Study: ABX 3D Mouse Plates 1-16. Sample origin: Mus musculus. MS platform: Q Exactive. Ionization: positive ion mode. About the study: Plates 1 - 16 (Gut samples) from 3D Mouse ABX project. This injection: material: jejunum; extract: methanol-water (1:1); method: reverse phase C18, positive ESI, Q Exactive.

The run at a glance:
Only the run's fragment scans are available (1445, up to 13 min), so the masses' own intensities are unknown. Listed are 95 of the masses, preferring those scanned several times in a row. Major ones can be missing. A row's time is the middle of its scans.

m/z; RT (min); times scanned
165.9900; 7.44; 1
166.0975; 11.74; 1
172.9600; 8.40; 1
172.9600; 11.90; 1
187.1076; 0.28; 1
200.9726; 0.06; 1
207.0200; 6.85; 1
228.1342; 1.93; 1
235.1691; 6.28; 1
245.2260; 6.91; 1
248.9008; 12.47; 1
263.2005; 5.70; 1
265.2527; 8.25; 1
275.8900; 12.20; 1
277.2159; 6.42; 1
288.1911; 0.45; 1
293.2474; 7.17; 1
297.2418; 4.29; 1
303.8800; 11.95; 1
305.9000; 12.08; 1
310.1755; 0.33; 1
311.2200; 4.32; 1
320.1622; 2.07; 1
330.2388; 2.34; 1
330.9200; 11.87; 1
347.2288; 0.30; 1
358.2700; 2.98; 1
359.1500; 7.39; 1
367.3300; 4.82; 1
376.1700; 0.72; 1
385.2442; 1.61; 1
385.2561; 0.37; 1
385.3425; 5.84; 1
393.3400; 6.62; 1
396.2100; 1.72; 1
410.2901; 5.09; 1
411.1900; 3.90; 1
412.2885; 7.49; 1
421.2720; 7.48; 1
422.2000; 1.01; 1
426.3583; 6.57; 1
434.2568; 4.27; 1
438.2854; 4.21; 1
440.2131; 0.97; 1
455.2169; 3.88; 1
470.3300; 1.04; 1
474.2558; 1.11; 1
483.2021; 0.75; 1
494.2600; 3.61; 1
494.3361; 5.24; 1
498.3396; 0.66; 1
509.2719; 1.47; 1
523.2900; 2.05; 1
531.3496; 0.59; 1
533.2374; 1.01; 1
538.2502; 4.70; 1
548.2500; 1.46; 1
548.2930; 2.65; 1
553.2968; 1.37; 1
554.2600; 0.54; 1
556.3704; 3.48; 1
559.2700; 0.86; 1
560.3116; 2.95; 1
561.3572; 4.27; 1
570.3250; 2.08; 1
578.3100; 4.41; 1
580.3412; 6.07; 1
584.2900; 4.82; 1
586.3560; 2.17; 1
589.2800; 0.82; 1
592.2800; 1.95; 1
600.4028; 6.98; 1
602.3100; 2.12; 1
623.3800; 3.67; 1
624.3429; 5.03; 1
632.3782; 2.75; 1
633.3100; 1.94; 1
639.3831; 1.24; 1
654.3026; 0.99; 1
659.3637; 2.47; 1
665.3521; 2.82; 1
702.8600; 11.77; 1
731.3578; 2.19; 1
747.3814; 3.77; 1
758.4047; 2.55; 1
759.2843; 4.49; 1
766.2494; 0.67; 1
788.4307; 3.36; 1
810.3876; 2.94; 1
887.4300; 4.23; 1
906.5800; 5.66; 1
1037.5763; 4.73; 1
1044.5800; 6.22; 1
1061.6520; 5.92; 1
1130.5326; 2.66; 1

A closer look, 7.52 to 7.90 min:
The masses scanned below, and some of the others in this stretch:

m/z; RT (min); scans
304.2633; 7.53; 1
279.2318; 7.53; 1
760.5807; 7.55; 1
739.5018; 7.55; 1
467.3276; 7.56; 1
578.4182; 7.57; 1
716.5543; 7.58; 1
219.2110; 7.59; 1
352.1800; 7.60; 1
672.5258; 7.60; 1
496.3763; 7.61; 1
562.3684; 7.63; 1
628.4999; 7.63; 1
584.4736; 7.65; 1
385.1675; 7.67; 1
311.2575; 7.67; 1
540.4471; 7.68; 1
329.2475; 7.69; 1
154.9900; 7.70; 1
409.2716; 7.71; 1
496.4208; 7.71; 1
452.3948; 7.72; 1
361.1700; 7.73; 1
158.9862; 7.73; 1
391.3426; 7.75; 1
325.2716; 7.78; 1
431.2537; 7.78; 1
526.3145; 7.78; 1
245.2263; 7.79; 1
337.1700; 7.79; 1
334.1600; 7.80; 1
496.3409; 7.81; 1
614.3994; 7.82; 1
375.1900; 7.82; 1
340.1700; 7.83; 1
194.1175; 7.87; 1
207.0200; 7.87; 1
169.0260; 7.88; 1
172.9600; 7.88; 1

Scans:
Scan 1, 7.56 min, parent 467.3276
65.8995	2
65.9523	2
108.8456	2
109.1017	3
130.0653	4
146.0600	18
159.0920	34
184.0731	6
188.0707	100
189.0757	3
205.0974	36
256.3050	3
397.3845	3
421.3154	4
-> A weak lead: FA 18:2 amide of tryptophan, C29H42N2O3, [M+H]+. Estimated probability 0.69.
Assigned peaks: m/z 130.0653 C9H8N+ | m/z 146.0600 C9H8NO+ | m/z 159.0920 C10H11N2+ | m/z 188.0707 C11H10NO2+ | m/z 205.0974 C11H13N2O2+

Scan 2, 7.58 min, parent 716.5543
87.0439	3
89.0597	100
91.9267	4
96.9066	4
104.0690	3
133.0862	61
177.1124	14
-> Likely formula C36H74O12 ([M+NH4]+, ion C36H78NO12+). Estimated probability 0.75. Likely class: Organooxygen compounds.
Assigned peaks: m/z 89.0597 C4H9O2+ | m/z 133.0862 C6H13O3+ | m/z 177.1124 C8H17O4+
Possible structures for C36H74O12 [M+NH4]+ (probability): 0.46 CCCCCCCCCCCCCCOCCOCCOCCOCCOCCOCCOCCOCCOCCOCCOCCO | 0.54 none of these

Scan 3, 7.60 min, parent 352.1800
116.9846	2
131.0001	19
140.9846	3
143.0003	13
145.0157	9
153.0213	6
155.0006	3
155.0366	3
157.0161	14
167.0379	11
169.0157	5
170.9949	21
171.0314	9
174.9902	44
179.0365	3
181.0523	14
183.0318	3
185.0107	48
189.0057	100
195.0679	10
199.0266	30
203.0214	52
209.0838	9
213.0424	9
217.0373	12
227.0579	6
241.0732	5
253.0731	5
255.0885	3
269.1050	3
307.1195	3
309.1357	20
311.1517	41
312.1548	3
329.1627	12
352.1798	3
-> Likely metal adduct ion. Estimated probability 0.76.

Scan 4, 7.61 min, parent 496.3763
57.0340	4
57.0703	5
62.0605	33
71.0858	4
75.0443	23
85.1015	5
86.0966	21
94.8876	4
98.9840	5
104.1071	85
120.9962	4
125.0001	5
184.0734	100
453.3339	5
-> A weak lead: LPC O-17:0, C25H54NO6P, [M+H]+. Estimated probability 0.59.
Assigned peaks: m/z 57.0703 C4H9+ | m/z 62.0605 C2H8NO+ | m/z 71.0858 C5H11+ | m/z 75.0443 C3H7O2+ | m/z 85.1015 C6H13+ | m/z 86.0966 C5H12N+ | m/z 98.9840 H4O4P+ | m/z 104.1071 C5H14NO+ | m/z 125.0001 C2H6O4P+ | m/z 184.0734 C5H15NO4P+ | m/z 453.3339 C23H50O6P+ loss of C2H5N

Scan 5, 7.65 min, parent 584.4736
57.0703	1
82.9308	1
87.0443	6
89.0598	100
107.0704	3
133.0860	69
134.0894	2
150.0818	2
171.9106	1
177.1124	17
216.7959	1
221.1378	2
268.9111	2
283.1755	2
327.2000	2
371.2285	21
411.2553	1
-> Tentatively CCCCCCCCCCCCCCOCCOCCOCCOCCOCCOCCOCCOCCO or a related isomer (C30H62O9, [M+NH4]+). Estimated probability 0.60.
Assigned peaks: m/z 87.0443 C4H7O2+ | m/z 89.0598 C4H9O2+ | m/z 133.0860 C6H13O3+ | m/z 177.1124 C8H17O4+ | m/z 371.2285 C16H35O9+

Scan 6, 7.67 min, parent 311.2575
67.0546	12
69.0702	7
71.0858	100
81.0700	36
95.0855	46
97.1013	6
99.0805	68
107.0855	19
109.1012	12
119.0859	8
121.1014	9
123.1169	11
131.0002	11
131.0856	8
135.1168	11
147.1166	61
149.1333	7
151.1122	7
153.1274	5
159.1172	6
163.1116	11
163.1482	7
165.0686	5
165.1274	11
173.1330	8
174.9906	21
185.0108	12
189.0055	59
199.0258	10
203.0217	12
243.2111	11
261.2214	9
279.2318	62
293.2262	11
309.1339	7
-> A weak lead: FA 18:2;O methyl ester, C19H34O3, [M+H]+. Estimated probability 0.66.
Assigned peaks: m/z 67.0546 C5H7+ | m/z 69.0702 C5H9+ | m/z 71.0858 C5H11+ | m/z 81.0700 C6H9+ | m/z 95.0855 C7H11+ | m/z 97.1013 C7H13+ | m/z 99.0805 C6H11O+ | m/z 107.0855 C8H11+ | m/z 109.1012 C8H13+ | m/z 119.0859 C9H11+ | m/z 121.1014 C9H13+ | m/z 123.1169 C9H15+ | m/z 131.0856 C10H11+ | m/z 135.1168 C10H15+ | m/z 147.1166 C11H15+ | m/z 149.1333 C11H17+ | m/z 151.1122 C10H15O+ | m/z 153.1274 C10H17O+ | m/z 159.1172 C12H15+ | m/z 163.1116 C11H15O+ | m/z 163.1482 C12H19+ | m/z 165.1274 C11H17O+ | m/z 243.2111 C18H27+ | m/z 261.2214 C18H29O+ | m/z 279.2318 C18H31O2+ loss of CH4O

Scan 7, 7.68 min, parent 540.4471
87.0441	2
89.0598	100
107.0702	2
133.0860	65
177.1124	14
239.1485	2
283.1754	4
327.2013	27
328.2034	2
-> Tentatively CCCCCCCCCCCCCCOCCOCCOCCOCCOCCOCCOCCO or a related isomer (C28H58O8, [M+NH4]+). Estimated probability 0.61. Likely class: Organooxygen compounds.
Assigned peaks: m/z 327.2013 C14H31O8+

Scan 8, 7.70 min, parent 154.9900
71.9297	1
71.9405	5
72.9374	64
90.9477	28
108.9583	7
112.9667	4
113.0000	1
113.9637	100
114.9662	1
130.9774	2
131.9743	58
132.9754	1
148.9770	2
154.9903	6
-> Likely inorganic or metal-containing ion. Estimated probability 0.80.

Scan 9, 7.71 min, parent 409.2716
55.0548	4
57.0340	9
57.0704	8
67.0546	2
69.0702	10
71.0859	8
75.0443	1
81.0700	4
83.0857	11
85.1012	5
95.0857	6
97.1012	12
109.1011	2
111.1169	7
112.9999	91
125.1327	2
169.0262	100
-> Likely formula C20H41O6P ([M+H]+, ion C20H42O6P+). Estimated probability 0.90.
Assigned peaks: m/z 55.0548 C4H7+ | m/z 57.0340 C3H5O+ | m/z 57.0704 C4H9+ | m/z 69.0702 C5H9+ | m/z 71.0859 C5H11+ | m/z 83.0857 C6H11+ | m/z 85.1012 C6H13+ | m/z 95.0857 C7H11+ | m/z 97.1012 C7H13+ | m/z 111.1169 C8H15+ | m/z 112.9999 CH6O4P+ | m/z 169.0262 C4H10O5P+
Possible structures for C20H41O6P [M+H]+ (probability): 0.19 CCCCCCCCCCCCCCCC1OCC(COP(=O)(O)OC)O1 (in silico) | 0.81 none of these

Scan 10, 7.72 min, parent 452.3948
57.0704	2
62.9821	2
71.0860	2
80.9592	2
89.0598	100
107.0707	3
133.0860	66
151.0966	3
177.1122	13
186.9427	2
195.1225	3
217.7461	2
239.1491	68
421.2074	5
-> Likely CCCCCCCCCCCCCCOCCOCCOCCOCCOCCO or a close isomer (C24H50O6, [M+NH4]+). Estimated probability 0.75. Likely class: Organooxygen compounds.
Assigned peaks: m/z 239.1491 C10H23O6+

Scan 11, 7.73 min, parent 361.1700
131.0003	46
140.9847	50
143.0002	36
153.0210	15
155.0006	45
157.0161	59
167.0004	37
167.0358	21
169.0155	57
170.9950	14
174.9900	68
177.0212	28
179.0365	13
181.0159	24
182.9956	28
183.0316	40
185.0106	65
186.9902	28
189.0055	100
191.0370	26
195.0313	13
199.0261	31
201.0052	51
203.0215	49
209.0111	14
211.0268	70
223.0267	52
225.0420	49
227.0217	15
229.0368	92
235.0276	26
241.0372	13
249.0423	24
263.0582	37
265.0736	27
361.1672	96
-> Reads as nickel adduct ion (NiC17H35O2S+). Estimated probability 0.69.

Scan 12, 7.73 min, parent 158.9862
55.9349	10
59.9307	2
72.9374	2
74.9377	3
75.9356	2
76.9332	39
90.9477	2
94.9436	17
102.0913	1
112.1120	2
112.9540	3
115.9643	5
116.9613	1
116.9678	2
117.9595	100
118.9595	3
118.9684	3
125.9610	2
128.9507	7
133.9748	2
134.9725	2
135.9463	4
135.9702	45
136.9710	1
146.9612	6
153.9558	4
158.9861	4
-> Likely inorganic or metal-containing ion. Estimated probability 0.80.

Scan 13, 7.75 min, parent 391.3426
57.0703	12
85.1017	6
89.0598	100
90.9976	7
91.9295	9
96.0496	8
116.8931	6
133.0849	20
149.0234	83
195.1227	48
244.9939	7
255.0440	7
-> Tentatively 2-[2-[2-(2-tetradecoxyethoxy)ethoxy]ethoxy]ethanol, CCCCCCCCCCCCCCOCCOCCOCCOCCO or a related isomer (C22H46O5, [M+H]+). Estimated probability 0.68.
Assigned peaks: m/z 57.0703 C4H9+ | m/z 85.1017 C6H13+ | m/z 195.1227 C8H19O5+

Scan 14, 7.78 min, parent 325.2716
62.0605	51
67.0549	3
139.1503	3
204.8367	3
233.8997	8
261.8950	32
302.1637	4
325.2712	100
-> By mass alone: 67.0549 C5H7+, 62.0605 C2H8NO+.

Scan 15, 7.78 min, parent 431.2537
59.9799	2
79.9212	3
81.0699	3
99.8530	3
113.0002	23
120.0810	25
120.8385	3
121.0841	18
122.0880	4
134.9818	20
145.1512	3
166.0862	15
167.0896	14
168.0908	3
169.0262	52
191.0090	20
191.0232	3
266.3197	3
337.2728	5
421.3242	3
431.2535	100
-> Comes out with scan 9, and the two masses fit one molecule, C20H41O6P, as [M+H]+ there and [M+Na]+ here. Going by this scan only: By mass alone: 120.0810 C8H10N+, 81.0699 C6H9+. Possible markers: 120.0810 (phenylalanine immonium).

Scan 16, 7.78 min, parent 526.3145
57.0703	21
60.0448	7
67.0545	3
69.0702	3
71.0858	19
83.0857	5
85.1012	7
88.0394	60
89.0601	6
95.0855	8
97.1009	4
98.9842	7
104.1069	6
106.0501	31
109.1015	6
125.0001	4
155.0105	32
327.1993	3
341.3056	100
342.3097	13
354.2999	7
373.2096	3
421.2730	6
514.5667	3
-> A weak lead: LPS 18:0, C24H48NO9P, [M+H]+. Estimated probability 0.68.
Assigned peaks: m/z 57.0703 C4H9+ | m/z 60.0448 C2H6NO+ | m/z 71.0858 C5H11+ | m/z 83.0857 C6H11+ | m/z 85.1012 C6H13+ | m/z 88.0394 C3H6NO2+ | m/z 89.0601 C4H9O2+ | m/z 95.0855 C7H11+ | m/z 97.1009 C7H13+ | m/z 98.9842 H4O4P+ | m/z 104.1069 C5H14NO+ | m/z 106.0501 C3H8NO3+ | m/z 109.1015 C8H13+ | m/z 155.0105 C3H8O5P+ | m/z 341.3056 C21H41O3+ | m/z 354.2999 C21H40NO3+ | m/z 421.2730 C21H42O6P+

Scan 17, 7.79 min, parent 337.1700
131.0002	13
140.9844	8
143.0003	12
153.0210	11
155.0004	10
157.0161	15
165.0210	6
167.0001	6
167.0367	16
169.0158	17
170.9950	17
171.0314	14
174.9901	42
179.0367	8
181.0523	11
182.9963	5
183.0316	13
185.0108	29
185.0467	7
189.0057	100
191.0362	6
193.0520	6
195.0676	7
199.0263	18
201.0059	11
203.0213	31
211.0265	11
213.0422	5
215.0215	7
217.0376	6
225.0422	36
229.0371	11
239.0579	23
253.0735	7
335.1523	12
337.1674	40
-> Reads as nickel adduct ion (NiC15H35O2S+). Estimated probability 0.66.

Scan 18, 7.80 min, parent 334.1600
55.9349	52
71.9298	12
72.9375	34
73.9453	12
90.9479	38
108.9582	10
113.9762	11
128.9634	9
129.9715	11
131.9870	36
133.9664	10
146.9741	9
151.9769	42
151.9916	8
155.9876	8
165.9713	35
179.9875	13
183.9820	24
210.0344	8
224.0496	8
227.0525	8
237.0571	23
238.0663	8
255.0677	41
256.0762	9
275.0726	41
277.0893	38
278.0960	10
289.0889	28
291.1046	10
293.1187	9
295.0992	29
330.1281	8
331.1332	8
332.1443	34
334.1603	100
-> Reads as iron adduct ion (FeC15H33NOCl+). Estimated probability 0.90.

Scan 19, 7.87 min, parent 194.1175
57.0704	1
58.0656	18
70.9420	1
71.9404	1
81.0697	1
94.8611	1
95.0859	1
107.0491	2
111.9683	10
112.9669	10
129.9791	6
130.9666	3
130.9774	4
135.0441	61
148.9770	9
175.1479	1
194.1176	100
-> Likely formula C11H16NO2 ([M]+, ion C11H16NO2+). Estimated probability 0.74.
Assigned peaks: m/z 58.0656 C3H8N+ | m/z 135.0441 C8H7O2+ loss of C3H9N | m/z 194.1176 C11H16NO2+ (precursor)
Possible structures for C11H16NO2 [M]+ (probability): 0.51 (4-carboxyphenyl)methyl-trimethylazanium, C[N+](C)(C)Cc1ccc(C(=O)O)cc1 | 0.49 none of these

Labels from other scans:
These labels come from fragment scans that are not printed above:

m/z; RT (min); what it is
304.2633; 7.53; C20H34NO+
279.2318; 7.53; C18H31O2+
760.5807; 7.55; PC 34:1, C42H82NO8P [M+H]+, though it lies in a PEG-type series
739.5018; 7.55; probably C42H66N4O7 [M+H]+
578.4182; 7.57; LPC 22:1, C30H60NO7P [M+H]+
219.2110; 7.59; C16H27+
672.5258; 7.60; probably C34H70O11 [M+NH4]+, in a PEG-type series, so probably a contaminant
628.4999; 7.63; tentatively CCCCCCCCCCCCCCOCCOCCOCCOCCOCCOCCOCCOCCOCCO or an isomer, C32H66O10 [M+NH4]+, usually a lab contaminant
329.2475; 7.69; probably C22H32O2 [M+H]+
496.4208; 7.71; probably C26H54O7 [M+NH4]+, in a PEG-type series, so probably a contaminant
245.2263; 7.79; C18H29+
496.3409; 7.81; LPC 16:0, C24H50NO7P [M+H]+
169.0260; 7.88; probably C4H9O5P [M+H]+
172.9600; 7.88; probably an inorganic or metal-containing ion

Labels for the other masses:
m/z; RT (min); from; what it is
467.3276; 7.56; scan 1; tentatively FA 18:2 amide of tryptophan, C29H42N2O3 [M+H]+
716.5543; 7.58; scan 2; probably C36H74O12 [M+NH4]+, in a PEG-type series, so probably a contaminant
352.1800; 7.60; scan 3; probably a metal adduct ion
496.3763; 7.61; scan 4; tentatively LPC O-17:0, C25H54NO6P [M+H]+
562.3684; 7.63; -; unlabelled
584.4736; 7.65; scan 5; tentatively CCCCCCCCCCCCCCOCCOCCOCCOCCOCCOCCOCCOCCO or an isomer, C30H62O9 [M+NH4]+, usually a lab contaminant
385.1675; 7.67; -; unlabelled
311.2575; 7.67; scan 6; tentatively FA 18:2;O methyl ester, C19H34O3 [M+H]+
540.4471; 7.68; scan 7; tentatively CCCCCCCCCCCCCCOCCOCCOCCOCCOCCOCCOCCO or an isomer, C28H58O8 [M+NH4]+, usually a lab contaminant
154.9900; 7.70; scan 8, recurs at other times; probably an inorganic or metal-containing ion (perhaps background, or a peak's tail)
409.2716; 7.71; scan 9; probably C20H41O6P [M+H]+
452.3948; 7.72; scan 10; likely CCCCCCCCCCCCCCOCCOCCOCCOCCOCCO or an isomer, C24H50O6 [M+NH4]+, usually a lab contaminant
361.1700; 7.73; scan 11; probably a nickel adduct ion
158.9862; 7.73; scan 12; probably an inorganic or metal-containing ion
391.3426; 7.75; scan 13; tentatively 2-[2-[2-(2-tetradecoxyethoxy)ethoxy]ethoxy]ethanol or an isomer, C22H46O5 [M+H]+, usually a lab contaminant
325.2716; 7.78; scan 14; unlabelled
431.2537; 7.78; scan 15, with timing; probably [M+Na]+ of the molecule that gives 409.2716 (C20H41O6P)
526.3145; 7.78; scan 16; tentatively LPS 18:0, C24H48NO9P [M+H]+
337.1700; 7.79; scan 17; probably a nickel adduct ion
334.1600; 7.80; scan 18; probably an iron adduct ion
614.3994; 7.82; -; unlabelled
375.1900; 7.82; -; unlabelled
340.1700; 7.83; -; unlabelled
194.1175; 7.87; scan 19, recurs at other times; probably C11H16NO2 [M]+ (perhaps background, or a peak's tail)
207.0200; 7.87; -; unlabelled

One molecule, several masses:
- At 7.71 min, 2 masses probably come from one molecule, C20H41O6P: 409.2716 [M+H]+ and 431.2537 [M+Na]+.